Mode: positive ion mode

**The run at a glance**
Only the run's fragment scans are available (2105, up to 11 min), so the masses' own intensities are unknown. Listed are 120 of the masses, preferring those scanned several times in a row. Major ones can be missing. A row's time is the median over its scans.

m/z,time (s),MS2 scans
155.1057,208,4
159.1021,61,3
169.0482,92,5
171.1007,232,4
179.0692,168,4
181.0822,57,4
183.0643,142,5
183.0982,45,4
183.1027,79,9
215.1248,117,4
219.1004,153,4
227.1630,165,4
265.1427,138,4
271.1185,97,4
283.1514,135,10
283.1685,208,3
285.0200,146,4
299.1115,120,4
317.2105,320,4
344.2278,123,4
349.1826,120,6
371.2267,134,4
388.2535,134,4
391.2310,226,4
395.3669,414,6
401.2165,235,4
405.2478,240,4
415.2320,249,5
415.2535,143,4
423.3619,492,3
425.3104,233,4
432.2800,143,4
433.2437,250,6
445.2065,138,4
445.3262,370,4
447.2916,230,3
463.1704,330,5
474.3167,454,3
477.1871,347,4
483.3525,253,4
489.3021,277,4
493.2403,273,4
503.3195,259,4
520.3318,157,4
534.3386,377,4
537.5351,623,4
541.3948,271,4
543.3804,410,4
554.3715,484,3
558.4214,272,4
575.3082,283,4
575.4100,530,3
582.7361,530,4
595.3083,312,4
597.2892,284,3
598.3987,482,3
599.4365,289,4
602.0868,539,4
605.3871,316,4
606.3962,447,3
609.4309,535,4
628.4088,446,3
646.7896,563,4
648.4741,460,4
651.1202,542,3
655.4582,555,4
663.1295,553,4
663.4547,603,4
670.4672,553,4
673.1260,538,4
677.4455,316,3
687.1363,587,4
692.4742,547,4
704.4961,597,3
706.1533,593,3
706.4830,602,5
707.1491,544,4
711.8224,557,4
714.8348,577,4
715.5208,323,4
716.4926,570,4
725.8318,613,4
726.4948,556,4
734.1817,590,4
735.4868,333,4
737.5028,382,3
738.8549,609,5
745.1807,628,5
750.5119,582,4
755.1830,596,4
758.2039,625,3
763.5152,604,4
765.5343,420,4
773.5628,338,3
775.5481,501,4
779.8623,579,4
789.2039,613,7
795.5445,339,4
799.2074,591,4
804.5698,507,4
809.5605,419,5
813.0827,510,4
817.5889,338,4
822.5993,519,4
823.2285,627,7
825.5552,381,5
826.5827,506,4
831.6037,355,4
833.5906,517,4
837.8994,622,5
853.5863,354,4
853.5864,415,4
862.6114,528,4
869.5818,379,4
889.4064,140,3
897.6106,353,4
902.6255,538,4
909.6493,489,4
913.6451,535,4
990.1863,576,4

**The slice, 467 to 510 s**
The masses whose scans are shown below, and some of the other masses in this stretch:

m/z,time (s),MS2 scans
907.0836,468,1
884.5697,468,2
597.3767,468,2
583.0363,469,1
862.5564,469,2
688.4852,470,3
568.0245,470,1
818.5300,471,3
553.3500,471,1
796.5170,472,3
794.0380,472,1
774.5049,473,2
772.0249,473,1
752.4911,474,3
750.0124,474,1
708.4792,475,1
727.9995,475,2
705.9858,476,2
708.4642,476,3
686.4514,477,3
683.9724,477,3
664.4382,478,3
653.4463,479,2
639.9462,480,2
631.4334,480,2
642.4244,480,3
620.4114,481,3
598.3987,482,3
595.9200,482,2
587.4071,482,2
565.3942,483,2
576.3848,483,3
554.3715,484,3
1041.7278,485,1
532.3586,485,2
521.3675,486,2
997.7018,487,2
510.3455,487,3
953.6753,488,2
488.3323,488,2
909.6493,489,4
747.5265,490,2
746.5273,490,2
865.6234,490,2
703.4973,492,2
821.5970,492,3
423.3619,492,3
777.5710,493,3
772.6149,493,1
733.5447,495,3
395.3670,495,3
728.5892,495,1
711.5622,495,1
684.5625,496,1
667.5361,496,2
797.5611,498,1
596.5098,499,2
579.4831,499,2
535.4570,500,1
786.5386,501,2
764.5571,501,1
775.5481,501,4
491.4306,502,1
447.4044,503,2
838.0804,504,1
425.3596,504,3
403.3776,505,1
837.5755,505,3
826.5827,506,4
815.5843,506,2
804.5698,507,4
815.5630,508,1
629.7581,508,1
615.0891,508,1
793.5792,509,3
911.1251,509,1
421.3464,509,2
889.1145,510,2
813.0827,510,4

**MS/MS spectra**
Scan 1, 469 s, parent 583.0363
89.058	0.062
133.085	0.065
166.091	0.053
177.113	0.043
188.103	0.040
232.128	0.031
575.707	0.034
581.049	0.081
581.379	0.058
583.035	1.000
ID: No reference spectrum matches. No formula scored well.

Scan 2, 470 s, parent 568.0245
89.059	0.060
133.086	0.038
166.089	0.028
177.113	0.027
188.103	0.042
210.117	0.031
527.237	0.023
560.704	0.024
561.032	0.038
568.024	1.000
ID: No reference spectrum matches. No formula scored well. Small ions: 133.086 C6H13O3+, 89.059 C4H9O2+. Possible markers: 133.086 (polyethylene glycol unit), 89.059 (polyethylene glycol unit).

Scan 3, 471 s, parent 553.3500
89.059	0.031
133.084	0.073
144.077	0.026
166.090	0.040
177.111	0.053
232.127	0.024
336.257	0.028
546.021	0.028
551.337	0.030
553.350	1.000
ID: Best ion formula, uncertain: C32H50NaO6+. This scan alone may not settle the call.

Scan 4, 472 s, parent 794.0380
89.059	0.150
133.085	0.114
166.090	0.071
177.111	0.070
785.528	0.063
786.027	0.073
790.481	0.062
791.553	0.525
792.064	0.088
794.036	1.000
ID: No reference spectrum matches. No formula scored well. Small ions: 89.059 C4H9O2+. Possible markers: 89.059 (polyethylene glycol unit).

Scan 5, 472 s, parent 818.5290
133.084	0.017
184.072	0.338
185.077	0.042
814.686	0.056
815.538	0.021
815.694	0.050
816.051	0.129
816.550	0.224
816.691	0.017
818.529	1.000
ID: Best ion formula, uncertain: C46H77NO9P+. This scan alone may not settle the call.

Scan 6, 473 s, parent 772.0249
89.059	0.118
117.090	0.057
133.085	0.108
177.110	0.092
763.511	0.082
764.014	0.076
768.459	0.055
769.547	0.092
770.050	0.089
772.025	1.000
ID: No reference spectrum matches. No formula scored well. Small ions: 89.059 C4H9O2+. Possible markers: 89.059 (polyethylene glycol unit).

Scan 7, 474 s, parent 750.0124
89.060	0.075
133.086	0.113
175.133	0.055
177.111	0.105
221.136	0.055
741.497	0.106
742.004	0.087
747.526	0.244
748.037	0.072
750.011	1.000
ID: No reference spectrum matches. No formula scored well. Small ions: 133.086 C6H13O3+, 89.060 C4H9O2+. Possible markers: 133.086 (polyethylene glycol unit), 89.060 (polyethylene glycol unit).

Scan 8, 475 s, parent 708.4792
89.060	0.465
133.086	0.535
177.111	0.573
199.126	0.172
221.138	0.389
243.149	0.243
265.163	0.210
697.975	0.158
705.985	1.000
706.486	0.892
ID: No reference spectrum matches. No formula scored well. Small ions: 133.086 C6H13O3+, 89.060 C4H9O2+. Possible markers: 133.086 (polyethylene glycol unit), 89.060 (polyethylene glycol unit).

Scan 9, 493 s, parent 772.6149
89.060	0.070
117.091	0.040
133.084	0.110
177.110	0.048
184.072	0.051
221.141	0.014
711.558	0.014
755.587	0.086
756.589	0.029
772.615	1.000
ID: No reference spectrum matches. No formula scored well. Neutral losses: NH3 to 755.587. Small ions: 117.091 C6H13O2+, 89.060 C4H9O2+. Possible markers: 89.060 (polyethylene glycol unit).

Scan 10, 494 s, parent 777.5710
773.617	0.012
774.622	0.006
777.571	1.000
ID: Best ion formula, uncertain: C40H82NaO12+. Another ion of the same compound would help confirm this.

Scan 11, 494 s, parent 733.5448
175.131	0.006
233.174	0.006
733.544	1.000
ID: Ion formula C38H78NaO11+; adduct and structure open. Another ion of the same compound would help confirm this.

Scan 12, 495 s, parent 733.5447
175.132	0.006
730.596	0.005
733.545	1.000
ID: Tentatively CCCCCCCCCCCCCCCCCCOCCOCCOCCOCCOCCOCCOCCOCCOCCOCCO or a related isomer (C38H78O11, [M+Na]+). Another ion of the same compound would help confirm this.
Peaks:
- m/z 175.132 C9H19O3+
- m/z 733.545 precursor

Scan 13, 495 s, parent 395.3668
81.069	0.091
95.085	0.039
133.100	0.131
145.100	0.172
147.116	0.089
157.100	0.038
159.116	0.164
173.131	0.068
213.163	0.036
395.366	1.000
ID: Ion formula C29H47+; adduct and structure open. This scan alone may not settle the call.
Peaks:
- m/z 81.069 C6H9+
- m/z 95.085 C7H11+
- m/z 133.100 C10H13+
- m/z 147.116 C11H15+
- m/z 157.100 C12H13+
- m/z 159.116 C12H15+
- m/z 213.163 C16H21+ loss of C13H26
- m/z 395.366 precursor

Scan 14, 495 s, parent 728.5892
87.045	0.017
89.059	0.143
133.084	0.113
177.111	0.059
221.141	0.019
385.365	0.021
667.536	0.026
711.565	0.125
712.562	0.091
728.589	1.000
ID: Elutes with scan 12, and together they fit one molecule, C38H78O11, as [M+Na]+ there and [M+NH4]+ here. Tentatively CCCCCCCCCCCCCCCCCCOCCOCCOCCOCCOCCOCCOCCOCCOCCOCCO or a related isomer (C38H78O11, [M+NH4]+).

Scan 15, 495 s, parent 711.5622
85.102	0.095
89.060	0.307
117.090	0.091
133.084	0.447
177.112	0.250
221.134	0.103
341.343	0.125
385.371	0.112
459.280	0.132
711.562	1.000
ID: Appears at about the same time as scan 12, and the two masses fit one molecule, C38H78O11, as [M+Na]+ there and [M+H]+ here. That would make the ion C38H79O11+.

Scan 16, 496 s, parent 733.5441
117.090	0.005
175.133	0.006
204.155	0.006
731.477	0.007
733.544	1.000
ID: Best ion formula, uncertain: C38H78NaO11+. Another ion of the same compound would help confirm this.

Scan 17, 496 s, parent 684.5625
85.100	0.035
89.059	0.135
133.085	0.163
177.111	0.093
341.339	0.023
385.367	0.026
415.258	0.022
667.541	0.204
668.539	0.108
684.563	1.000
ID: Ion formula C36H78NO10+; adduct and structure open. This scan alone may not settle the call.

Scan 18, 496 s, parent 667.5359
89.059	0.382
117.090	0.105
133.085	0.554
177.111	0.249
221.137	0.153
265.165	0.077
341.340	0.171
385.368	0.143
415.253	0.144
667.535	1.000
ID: Tentatively CCCCCCCCCCCCCCCCCCOCCOCCOCCOCCOCCOCCOCCOCCOCCO or a related isomer (C36H74O10, [M+H]+).
Candidates for C36H74O10 [M+H]+, with the chance of each:
- CCCCCCCCCCCCCCCCCCOCCOCCOCCOCCOCCOCCOCCOCCOCCO, p=40%
- none of these, p=60%
Peaks:
- m/z 117.090 C6H13O2+
- m/z 265.165 C12H25O6+
- m/z 341.340 C22H45O2+
- m/z 385.368 C24H49O3+
- m/z 415.253 C18H39O10+
- m/z 667.535 precursor

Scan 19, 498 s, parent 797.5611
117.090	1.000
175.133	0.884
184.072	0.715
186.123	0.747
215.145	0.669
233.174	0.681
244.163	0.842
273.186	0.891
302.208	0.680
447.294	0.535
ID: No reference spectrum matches. No formula scored well.

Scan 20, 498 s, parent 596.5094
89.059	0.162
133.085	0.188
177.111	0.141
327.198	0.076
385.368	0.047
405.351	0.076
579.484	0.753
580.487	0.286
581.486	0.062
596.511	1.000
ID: Best ion formula, uncertain: C32H70NO8+. This scan alone may not settle the call.
Candidates for C32H66O8 [M+NH4]+, with the chance of each:
- CCCCCCCCCCCCCCCCCCOCCOCCOCCOCCOCCOCCOCCO, p=17%
- none of these, p=83%
Peaks:
- m/z 579.484 C32H67O8+ loss of NH3
- m/z 596.511 precursor

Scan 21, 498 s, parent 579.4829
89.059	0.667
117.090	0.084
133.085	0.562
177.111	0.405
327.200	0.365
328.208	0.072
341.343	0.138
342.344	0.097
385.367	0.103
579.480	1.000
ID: Tentatively CCCCCCCCCCCCCCCCCCOCCOCCOCCOCCOCCOCCOCCO or a related isomer (C32H66O8, [M+H]+).
Candidates for C32H66O8 [M+H]+, with the chance of each:
- CCCCCCCCCCCCCCCCCCOCCOCCOCCOCCOCCOCCOCCO, p=40%
- none of these, p=60%
Peaks:
- m/z 117.090 C6H13O2+
- m/z 327.200 C14H31O8+
- m/z 385.367 C24H49O3+ loss of C8H18O5
- m/z 579.480 precursor

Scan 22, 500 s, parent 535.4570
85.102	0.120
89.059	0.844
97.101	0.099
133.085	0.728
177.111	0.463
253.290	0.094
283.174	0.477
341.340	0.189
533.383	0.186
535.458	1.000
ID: Likely formula C30H62O7 ([M+H]+, ion C30H63O7+).
Candidates for C30H62O7 [M+H]+, with the chance of each:
- CCCCCCCCCCCCCCCCCCOCCOCCOCCOCCOCCOCCO, p=43%
- none of these, p=57%
Peaks:
- m/z 85.102 C6H13+
- m/z 97.101 C7H13+
- m/z 253.290 C18H37+
- m/z 283.174 C12H27O7+
- m/z 341.340 C22H45O2+ loss of C8H18O5
- m/z 535.458 precursor

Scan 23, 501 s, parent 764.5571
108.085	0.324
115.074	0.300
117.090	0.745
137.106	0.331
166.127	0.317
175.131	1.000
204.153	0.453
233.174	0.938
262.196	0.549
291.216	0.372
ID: Best ion formula, uncertain: C44H79NO7P+. This scan alone may not settle the call.

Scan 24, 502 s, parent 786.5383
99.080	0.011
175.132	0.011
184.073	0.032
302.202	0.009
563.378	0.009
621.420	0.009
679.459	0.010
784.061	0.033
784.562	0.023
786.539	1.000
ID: Best ion formula, uncertain: C44H78NNaO7P+. Another ion of the same compound would help confirm this.

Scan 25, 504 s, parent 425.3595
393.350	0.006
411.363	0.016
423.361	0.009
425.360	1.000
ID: Ion formula C24H50NaO4+; adduct and structure open. Another ion of the same compound would help confirm this.

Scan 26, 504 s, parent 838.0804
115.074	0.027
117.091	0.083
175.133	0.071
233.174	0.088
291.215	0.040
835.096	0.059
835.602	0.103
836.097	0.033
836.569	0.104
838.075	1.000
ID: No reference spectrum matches. No formula scored well.

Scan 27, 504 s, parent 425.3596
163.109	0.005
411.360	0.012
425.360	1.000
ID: Best ion formula, uncertain: C24H50NaO4+. Another ion of the same compound would help confirm this.

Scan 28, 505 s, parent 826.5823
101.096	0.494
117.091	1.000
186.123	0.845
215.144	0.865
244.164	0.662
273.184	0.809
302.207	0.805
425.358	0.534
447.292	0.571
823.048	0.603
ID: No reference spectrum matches. No formula scored well. Small ions: 117.091 C6H13O2+, 101.096 C6H13O+.

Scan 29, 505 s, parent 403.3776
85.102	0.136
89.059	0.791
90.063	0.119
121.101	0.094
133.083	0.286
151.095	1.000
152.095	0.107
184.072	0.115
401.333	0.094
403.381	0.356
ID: Likely formula C24H50O4 ([M+H]+, ion C24H51O4+). This scan alone may not settle the call.
Candidates for C24H50O4 [M+H]+, with the chance of each:
- 2-[2-(2-octadecoxyethoxy)ethoxy]ethanol, CCCCCCCCCCCCCCCCCCOCCOCCOCCO, p=35%
- none of these, p=65%
Peaks:
- m/z 85.102 C6H13+
- m/z 121.101 C9H13+
- m/z 151.095 C6H15O4+
- m/z 403.381 precursor

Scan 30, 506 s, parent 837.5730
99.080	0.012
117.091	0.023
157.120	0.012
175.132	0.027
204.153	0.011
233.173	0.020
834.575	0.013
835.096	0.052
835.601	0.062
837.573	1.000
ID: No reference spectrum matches. No formula scored well. Small ions: 117.091 C6H13O2+, 99.080 C6H11O+.

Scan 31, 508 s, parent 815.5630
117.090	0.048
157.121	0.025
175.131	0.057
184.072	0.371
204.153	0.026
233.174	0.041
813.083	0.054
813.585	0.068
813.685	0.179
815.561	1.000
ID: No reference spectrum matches. No formula scored well.

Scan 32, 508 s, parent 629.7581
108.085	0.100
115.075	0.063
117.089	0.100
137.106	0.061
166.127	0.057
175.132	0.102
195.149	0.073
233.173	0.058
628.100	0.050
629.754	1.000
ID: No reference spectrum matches. No formula scored well. Small ions: 115.075 C6H11O2+.

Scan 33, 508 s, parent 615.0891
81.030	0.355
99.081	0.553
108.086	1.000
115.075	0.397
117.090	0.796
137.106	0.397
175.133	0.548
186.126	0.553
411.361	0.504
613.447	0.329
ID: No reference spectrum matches. No formula scored well. Small ions: 115.075 C6H11O2+, 99.081 C6H11O+.

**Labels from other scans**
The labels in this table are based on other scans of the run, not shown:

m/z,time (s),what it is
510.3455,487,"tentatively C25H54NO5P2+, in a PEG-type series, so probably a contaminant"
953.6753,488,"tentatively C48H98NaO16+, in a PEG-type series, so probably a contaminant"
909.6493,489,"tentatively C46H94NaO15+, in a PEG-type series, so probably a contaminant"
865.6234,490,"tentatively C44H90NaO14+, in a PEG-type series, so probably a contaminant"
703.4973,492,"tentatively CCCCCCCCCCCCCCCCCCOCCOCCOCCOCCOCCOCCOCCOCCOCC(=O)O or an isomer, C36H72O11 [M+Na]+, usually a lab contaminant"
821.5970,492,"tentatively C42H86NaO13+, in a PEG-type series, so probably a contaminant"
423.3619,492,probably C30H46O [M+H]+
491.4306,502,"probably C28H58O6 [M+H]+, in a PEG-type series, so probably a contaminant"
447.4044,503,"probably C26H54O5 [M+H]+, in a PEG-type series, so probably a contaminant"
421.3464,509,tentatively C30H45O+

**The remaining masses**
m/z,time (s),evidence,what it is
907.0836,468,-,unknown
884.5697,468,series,"probably a PEG-type polymer or detergent, one of a series with steps of C2H4O"
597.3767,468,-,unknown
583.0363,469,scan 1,unknown
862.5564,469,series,"probably a PEG-type polymer or detergent, one of a series with steps of C2H4O"
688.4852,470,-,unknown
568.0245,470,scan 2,unknown
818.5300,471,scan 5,"tentatively C46H77NO9P+, in a PEG-type series, so probably a contaminant"
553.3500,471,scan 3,tentatively C32H50NaO6+
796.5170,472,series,"probably a PEG-type polymer or detergent, one of a series with steps of C2H4O"
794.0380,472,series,"probably a PEG-type polymer or detergent, one of a series with steps of C2H4O"
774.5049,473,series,"probably a PEG-type polymer or detergent, one of a series with steps of C2H4O"
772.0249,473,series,"probably a PEG-type polymer or detergent, one of a series with steps of C2H4O"
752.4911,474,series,"probably a PEG-type polymer or detergent, one of a series with steps of C2H4O"
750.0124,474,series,"probably a PEG-type polymer or detergent, one of a series with steps of C2H4O"
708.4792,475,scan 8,unknown
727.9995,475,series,"probably a PEG-type polymer or detergent, one of a series with steps of C2H4O"
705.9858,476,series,"probably a PEG-type polymer or detergent, one of a series with steps of C2H4O"
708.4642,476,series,"probably a PEG-type polymer or detergent, one of a series with steps of C2H4O"
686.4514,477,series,"probably a PEG-type polymer or detergent, one of a series with steps of C2H4O"
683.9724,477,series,"probably a PEG-type polymer or detergent, one of a series with steps of C2H4O"
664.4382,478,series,"probably a PEG-type polymer or detergent, one of a series with steps of C2H4O"
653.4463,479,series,"probably a PEG-type polymer or detergent, one of a series with steps of C2H4O"
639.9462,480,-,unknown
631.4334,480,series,"probably a PEG-type polymer or detergent, one of a series with steps of C2H4O"
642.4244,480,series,"probably a PEG-type polymer or detergent, one of a series with steps of C2H4O"
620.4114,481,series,"probably a PEG-type polymer or detergent, one of a series with steps of C2H4O"
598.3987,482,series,"probably a PEG-type polymer or detergent, one of a series with steps of C2H4O"
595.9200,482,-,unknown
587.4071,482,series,"probably a PEG-type polymer or detergent, one of a series with steps of C2H4O"
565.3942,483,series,"probably a PEG-type polymer or detergent, one of a series with steps of C2H4O"
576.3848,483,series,"probably a PEG-type polymer or detergent, one of a series with steps of C2H4O"
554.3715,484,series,"probably a PEG-type polymer or detergent, one of a series with steps of C2H4O"
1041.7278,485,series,"probably a PEG-type polymer or detergent, one of a series with steps of C2H4O"
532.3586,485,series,"probably a PEG-type polymer or detergent, one of a series with steps of C2H4O"
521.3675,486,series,"probably a PEG-type polymer or detergent, one of a series with steps of C2H4O"
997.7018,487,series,"probably a PEG-type polymer or detergent, one of a series with steps of C2H4O"
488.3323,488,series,"probably a PEG-type polymer or detergent, one of a series with steps of C2H4O"
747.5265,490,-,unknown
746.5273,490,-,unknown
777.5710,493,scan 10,"tentatively C40H82NaO12+, in a PEG-type series, so probably a contaminant"
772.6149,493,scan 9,unknown
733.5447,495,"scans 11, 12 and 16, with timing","probably [M+Na]+ of the molecule that gives 728.5892 (C38H78O11), usually a lab contaminant"
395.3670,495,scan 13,probably C29H47+
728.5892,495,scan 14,"tentatively CCCCCCCCCCCCCCCCCCOCCOCCOCCOCCOCCOCCOCCOCCOCCOCCO or an isomer, C38H78O11 [M+NH4]+, usually a lab contaminant"
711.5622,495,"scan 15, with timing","probably [M+H]+ of the molecule that gives 728.5892 (C38H78O11), usually a lab contaminant"
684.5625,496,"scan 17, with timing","probably [M+NH4]+ of the molecule that gives 667.5361 (C36H74O10), usually a lab contaminant"
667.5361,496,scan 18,"tentatively CCCCCCCCCCCCCCCCCCOCCOCCOCCOCCOCCOCCOCCOCCOCCO or an isomer, C36H74O10 [M+H]+, usually a lab contaminant"
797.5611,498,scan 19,unknown
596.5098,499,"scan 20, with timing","probably [M+NH4]+ of the molecule that gives 579.4831 (tentatively CCCCCCCCCCCCCCCCCCOCCOCCOCCOCCOCCOCCOCCO or an isomer), usually a lab contaminant"
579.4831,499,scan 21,"tentatively CCCCCCCCCCCCCCCCCCOCCOCCOCCOCCOCCOCCOCCO or an isomer, C32H66O8 [M+H]+, usually a lab contaminant"
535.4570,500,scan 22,"probably C30H62O7 [M+H]+, in a PEG-type series, so probably a contaminant"
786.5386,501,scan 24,tentatively C44H78NNaO7P+
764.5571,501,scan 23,tentatively C44H79NO7P+
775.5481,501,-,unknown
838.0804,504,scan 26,unknown
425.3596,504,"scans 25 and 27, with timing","probably [M+Na]+ of the molecule that gives 403.3776 (C24H50O4), in a PEG-type series, so probably a contaminant"
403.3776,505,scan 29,"probably C24H50O4 [M+H]+, in a PEG-type series, so probably a contaminant"
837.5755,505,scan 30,unknown
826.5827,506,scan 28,unknown
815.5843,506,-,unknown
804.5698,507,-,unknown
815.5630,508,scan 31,unknown
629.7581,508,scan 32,unknown
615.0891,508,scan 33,unknown
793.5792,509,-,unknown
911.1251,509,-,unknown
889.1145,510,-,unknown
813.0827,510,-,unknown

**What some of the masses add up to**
- At 495 s, 3 masses probably come from one molecule, tentatively CCCCCCCCCCCCCCCCCCOCCOCCOCCOCCOCCOCCOCCOCCOCCOCCO or an isomer (C38H78O11), usually a lab contaminant: 728.5892 [M+NH4]+, 711.5622 [M+H]+ and 733.5447 [M+Na]+.
- At 496 s, 2 masses probably come from one molecule, tentatively CCCCCCCCCCCCCCCCCCOCCOCCOCCOCCOCCOCCOCCOCCOCCO or an isomer (C36H74O10), usually a lab contaminant: 667.5361 [M+H]+ and 684.5625 [M+NH4]+.
- At 499 s, 2 masses probably come from one molecule, tentatively CCCCCCCCCCCCCCCCCCOCCOCCOCCOCCOCCOCCOCCO or an isomer (C32H66O8), usually a lab contaminant: 579.4831 [M+H]+ and 596.5098 [M+NH4]+.
- At 505 s, 2 masses probably come from one molecule, C24H50O4, in a PEG-type series, so probably a contaminant: 403.3776 [M+H]+ and 425.3596 [M+Na]+.